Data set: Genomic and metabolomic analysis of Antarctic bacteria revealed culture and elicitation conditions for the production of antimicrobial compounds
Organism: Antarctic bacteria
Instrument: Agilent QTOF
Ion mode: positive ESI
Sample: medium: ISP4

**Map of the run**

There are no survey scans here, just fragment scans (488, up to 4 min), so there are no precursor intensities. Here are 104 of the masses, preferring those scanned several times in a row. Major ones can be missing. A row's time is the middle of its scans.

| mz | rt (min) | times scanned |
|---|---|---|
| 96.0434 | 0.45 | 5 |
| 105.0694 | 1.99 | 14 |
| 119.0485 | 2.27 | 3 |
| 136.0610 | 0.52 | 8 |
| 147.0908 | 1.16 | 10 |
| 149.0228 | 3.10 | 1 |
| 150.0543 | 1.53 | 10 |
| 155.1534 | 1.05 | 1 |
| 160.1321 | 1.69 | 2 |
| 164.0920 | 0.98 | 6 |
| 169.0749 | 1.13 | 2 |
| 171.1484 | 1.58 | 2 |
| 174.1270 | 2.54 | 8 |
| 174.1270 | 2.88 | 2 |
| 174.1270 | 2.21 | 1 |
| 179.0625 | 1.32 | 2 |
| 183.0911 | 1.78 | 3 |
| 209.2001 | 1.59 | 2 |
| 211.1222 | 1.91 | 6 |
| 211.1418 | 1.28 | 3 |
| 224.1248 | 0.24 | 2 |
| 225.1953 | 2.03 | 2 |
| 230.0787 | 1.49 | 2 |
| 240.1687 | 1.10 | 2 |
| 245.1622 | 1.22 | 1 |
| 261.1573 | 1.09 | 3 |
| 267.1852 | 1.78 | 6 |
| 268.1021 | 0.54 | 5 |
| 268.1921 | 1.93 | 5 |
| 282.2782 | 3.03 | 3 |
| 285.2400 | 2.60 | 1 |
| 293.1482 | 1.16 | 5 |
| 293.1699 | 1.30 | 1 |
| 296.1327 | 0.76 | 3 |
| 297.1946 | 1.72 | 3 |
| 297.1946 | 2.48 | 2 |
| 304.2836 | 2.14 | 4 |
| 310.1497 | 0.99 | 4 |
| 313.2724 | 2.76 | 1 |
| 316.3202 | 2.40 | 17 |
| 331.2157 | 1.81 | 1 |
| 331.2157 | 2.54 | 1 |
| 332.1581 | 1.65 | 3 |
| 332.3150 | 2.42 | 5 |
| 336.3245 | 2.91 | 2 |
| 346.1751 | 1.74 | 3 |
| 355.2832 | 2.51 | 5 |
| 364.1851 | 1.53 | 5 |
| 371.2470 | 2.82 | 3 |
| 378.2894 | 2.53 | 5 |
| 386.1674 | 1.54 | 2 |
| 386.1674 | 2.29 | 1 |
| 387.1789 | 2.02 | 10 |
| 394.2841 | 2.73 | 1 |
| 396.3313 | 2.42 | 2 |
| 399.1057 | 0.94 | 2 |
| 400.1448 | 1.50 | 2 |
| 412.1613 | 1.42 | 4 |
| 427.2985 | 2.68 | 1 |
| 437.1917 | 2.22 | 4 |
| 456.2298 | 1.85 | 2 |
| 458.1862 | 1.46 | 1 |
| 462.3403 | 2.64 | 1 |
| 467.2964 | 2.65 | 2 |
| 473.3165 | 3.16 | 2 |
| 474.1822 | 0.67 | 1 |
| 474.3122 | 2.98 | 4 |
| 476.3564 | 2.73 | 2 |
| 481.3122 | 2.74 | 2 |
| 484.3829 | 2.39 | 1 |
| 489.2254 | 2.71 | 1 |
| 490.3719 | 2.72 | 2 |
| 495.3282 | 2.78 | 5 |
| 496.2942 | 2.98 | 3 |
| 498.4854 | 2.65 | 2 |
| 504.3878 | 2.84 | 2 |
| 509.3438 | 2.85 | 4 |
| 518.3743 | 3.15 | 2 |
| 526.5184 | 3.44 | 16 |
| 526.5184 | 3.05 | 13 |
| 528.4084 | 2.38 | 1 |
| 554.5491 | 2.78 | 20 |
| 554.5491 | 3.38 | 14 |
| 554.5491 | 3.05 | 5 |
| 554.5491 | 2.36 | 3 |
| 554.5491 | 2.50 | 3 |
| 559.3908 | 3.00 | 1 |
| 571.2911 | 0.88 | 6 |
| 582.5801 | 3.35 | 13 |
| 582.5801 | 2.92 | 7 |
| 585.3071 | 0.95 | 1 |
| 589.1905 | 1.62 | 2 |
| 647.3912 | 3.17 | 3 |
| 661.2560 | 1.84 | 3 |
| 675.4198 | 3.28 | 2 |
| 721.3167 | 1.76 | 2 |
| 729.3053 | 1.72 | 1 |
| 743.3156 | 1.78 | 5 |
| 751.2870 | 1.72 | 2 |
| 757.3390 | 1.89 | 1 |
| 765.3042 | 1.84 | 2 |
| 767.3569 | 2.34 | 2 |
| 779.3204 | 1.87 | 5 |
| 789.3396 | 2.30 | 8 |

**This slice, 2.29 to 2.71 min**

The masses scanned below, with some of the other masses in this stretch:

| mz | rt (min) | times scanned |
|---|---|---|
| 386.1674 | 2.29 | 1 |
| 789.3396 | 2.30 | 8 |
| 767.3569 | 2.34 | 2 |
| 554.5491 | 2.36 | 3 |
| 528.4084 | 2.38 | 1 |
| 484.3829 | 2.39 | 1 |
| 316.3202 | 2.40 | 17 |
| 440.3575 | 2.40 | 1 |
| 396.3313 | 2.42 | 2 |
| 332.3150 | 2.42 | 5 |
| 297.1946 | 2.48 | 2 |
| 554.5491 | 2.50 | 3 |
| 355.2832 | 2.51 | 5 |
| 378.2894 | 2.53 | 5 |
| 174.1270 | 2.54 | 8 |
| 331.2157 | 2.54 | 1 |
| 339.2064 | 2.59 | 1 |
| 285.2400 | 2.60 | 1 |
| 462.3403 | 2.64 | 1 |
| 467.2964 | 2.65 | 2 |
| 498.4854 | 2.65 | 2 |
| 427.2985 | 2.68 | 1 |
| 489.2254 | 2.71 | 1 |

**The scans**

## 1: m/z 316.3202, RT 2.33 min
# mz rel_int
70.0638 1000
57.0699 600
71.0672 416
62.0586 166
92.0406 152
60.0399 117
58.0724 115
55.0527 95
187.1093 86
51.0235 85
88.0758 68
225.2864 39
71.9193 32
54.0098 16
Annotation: The ion is C19H42NO2+. Confidence 1.00.
Annotated peaks: 88.0758 = C4H10NO+ | 70.0638 = C4H8N+ | 62.0586 = C2H8NO+ | 57.0699 = C4H9+ | 55.0527 = C4H7+ | 51.0235 = C4H3+

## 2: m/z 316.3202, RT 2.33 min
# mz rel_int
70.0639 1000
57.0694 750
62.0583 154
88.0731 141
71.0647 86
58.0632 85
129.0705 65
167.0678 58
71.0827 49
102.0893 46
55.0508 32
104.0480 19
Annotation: The ion is C19H42NO2+. Confidence 1.00. Class: Fatty Acyls.
Annotated peaks: 57.0694 = C4H9+

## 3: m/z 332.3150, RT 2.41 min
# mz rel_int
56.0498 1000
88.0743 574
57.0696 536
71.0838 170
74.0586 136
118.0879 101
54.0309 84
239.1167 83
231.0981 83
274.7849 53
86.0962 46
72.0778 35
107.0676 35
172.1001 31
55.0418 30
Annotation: The ion is C19H42NO3+. Confidence 0.96. Class: Organonitrogen compounds.
Annotated peaks: 88.0743 = C4H10NO+ | 86.0962 = C5H12N+ | 74.0586 = C3H8NO+ | 71.0838 = C5H11+ | 57.0696 = C4H9+ | 56.0498 = C3H6N+
Possible structures for C19H41NO3 [M+H]+ (probability): CCCCCCCCCCCCCCC[N+]([O-])(CCO)CCO (in silico) (13%) | 2-[3-dodecoxypropyl(2-hydroxyethyl)amino]ethanol, CCCCCCCCCCCCOCCCN(CCO)CCO (4%) | CCCCCCCCCCCCCCOCN(CCO)CCO (in silico) (3%) | not listed (80%)

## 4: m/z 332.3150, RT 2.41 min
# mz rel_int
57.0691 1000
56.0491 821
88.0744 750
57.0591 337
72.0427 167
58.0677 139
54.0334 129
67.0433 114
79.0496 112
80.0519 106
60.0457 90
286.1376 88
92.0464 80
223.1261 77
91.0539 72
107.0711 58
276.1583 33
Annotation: The ion is C19H42NO3+. Confidence 0.96. Class: Organonitrogen compounds.
Annotated peaks: 107.0711 = C4H11O3+ | 91.0539 = C7H7+ | 88.0744 = C4H10NO+ | 72.0427 = C3H6NO+ | 60.0457 = C2H6NO+ | 57.0691 = C4H9+ | 56.0491 = C3H6N+ | 54.0334 = C3H4N+
Possible structures for C19H41NO3 [M+H]+ (probability): CCCCCCCCCCCCCCC[N+]([O-])(CCO)CCO (in silico) (13%) | 2-[3-dodecoxypropyl(2-hydroxyethyl)amino]ethanol, CCCCCCCCCCCCOCCCN(CCO)CCO (4%) | CCCCCCCCCCCCCCOCN(CCO)CCO (in silico) (3%) | not listed (80%)

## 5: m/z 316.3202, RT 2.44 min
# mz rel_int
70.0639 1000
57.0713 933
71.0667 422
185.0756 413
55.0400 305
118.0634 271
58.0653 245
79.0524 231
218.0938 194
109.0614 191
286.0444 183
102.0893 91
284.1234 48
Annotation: The ion is C19H42NO2+. Confidence 0.92. Class: Fatty Acyls.
Annotated peaks: 79.0524 = C6H7+ | 57.0713 = C4H9+

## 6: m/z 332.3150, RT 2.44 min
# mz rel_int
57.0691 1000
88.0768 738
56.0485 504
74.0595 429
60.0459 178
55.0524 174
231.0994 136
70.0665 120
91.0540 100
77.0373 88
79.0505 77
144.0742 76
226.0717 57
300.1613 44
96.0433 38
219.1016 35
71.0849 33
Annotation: The ion is C19H42NO3+. Confidence 0.96. Class: Organonitrogen compounds.
Annotated peaks: 91.0540 = C7H7+ | 88.0768 = C4H10NO+ | 77.0373 = C6H5+ | 74.0595 = C3H8NO+ | 70.0665 = C4H8N+ | 57.0691 = C4H9+ | 56.0485 = C3H6N+
Possible structures for C19H41NO3 [M+H]+ (probability): CCCCCCCCCCCCCCC[N+]([O-])(CCO)CCO (in silico) (13%) | 2-[3-dodecoxypropyl(2-hydroxyethyl)amino]ethanol, CCCCCCCCCCCCOCCCN(CCO)CCO (4%) | CCCCCCCCCCCCCCOCN(CCO)CCO (in silico) (3%) | not listed (80%)

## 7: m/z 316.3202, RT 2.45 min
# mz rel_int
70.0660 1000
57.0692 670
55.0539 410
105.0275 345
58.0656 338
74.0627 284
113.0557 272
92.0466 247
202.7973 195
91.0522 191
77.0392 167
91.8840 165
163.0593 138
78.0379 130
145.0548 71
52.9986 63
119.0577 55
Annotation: The ion is C19H42NO2+. Confidence 0.94. Class: Fatty Acyls.
Annotated peaks: 57.0692 = C4H9+ | 55.0539 = C4H7+

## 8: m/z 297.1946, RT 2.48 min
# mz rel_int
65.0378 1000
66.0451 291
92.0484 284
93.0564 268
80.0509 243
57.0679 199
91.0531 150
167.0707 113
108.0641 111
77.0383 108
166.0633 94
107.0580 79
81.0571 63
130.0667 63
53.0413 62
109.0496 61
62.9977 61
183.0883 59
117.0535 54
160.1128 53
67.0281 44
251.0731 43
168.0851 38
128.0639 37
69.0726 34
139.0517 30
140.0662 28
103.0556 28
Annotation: Likely formula C19H24N2O ([M+H]+, ion C19H25N2O+). Confidence 0.95. Class: Benzene and substituted derivatives.
Annotated peaks: 166.0633 = C12H8N+ | 160.1128 = C11H14N+ | 92.0484 = C6H6N+ | 91.0531 = C7H7+ | 77.0383 = C6H5+ | 67.0281 = C3H3N2+ | 65.0378 = C5H5+
Possible structures for C19H24N2O [M+H]+ (probability): N-(4-anilinophenyl)heptanamide, CCCCCCC(=O)Nc1ccc(Nc2ccccc2)cc1 (23%) | not listed (77%)

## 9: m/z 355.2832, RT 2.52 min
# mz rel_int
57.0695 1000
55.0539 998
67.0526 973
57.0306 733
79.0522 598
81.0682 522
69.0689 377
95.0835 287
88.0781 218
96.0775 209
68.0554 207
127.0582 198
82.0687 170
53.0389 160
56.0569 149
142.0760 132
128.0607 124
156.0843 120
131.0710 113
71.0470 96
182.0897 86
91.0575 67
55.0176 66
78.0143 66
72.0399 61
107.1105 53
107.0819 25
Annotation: The ion is C21H39O4+. Confidence 1.00.
Annotated peaks: 131.0710 = C6H11O3+ | 81.0682 = C6H9+ | 69.0689 = C5H9+ | 67.0526 = C5H7+ | 57.0695 = C4H9+ | 55.0539 = C4H7+ | 55.0176 = C3H3O+ | 53.0389 = C4H5+

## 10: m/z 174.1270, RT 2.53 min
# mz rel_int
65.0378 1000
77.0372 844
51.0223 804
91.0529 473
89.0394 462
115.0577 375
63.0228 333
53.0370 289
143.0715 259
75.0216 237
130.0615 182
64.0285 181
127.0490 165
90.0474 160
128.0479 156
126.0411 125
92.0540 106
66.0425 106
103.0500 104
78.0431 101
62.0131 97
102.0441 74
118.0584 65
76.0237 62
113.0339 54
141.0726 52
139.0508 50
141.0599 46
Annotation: The ion is C12H16N+. Confidence 1.00.
Annotated peaks: 91.0529 = C7H7+ (C5H9N lost) | 89.0394 = C7H5+ (C5H11N lost) | 77.0372 = C6H5+ (C6H11N lost) | 65.0378 = C5H5+ | 63.0228 = C5H3+ | 53.0370 = C4H5+ | 51.0223 = C4H3+

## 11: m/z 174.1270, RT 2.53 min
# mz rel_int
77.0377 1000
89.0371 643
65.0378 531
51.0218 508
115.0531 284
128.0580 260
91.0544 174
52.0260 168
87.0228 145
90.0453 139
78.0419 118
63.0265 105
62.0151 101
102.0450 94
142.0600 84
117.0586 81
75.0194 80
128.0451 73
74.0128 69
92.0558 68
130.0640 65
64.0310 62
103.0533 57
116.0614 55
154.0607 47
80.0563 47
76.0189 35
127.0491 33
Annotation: The ion is C12H16N+. Confidence 1.00.
Annotated peaks: 115.0531 = C9H7+ (C3H9N lost) | 103.0533 = C8H7+ (C4H9N lost) | 91.0544 = C7H7+ (C5H9N lost) | 89.0371 = C7H5+ (C5H11N lost) | 77.0377 = C6H5+ (C6H11N lost) | 65.0378 = C5H5+ | 51.0218 = C4H3+

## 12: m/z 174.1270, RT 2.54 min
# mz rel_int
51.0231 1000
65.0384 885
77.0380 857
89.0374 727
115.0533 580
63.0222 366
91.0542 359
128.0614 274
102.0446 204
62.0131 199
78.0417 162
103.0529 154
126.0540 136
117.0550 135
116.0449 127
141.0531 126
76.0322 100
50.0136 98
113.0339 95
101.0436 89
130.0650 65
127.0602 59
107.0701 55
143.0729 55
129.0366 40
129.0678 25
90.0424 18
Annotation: The ion is C12H16N+. Confidence 1.00.
Annotated peaks: 115.0533 = C9H7+ (C3H9N lost) | 103.0529 = C8H7+ (C4H9N lost) | 91.0542 = C7H7+ (C5H9N lost) | 89.0374 = C7H5+ (C5H11N lost) | 77.0380 = C6H5+ (C6H11N lost) | 65.0384 = C5H5+ | 63.0222 = C5H3+ | 51.0231 = C4H3+

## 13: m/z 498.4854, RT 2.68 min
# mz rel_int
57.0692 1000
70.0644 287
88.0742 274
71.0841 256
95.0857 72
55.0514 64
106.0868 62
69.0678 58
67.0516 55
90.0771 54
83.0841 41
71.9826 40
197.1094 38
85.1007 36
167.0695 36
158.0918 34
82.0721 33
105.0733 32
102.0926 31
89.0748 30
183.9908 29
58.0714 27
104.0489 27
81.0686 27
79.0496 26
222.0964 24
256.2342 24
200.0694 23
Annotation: The ion is C31H64NO3+. Confidence 0.93.
Annotated peaks: 95.0857 = C7H11+ | 83.0841 = C6H11+ | 71.0841 = C5H11+ | 57.0692 = C4H9+

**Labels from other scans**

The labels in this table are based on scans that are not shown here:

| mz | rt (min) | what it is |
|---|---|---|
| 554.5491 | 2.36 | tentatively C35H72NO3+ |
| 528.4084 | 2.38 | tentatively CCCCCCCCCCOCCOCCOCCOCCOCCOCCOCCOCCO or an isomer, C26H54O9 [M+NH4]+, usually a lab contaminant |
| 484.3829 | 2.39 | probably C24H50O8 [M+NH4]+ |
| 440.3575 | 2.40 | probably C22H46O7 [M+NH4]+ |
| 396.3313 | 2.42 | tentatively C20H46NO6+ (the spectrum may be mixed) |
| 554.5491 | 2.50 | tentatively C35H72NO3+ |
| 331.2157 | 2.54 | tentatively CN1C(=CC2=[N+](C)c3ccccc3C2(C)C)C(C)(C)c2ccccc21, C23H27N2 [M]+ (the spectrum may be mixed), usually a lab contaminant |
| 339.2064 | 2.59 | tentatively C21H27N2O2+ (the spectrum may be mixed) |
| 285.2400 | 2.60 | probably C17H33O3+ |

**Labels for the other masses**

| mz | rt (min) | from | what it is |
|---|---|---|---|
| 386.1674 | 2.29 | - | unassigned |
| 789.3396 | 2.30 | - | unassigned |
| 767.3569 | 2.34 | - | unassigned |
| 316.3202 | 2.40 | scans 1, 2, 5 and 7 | C19H42NO2+ |
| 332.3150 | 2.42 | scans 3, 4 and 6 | C19H42NO3+ |
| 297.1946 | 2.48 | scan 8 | probably C19H24N2O [M+H]+ |
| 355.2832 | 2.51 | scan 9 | C21H39O4+ |
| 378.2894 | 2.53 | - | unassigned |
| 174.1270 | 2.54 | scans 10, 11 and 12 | C12H16N+ |
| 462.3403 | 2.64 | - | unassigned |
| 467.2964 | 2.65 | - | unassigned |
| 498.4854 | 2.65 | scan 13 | C31H64NO3+ |
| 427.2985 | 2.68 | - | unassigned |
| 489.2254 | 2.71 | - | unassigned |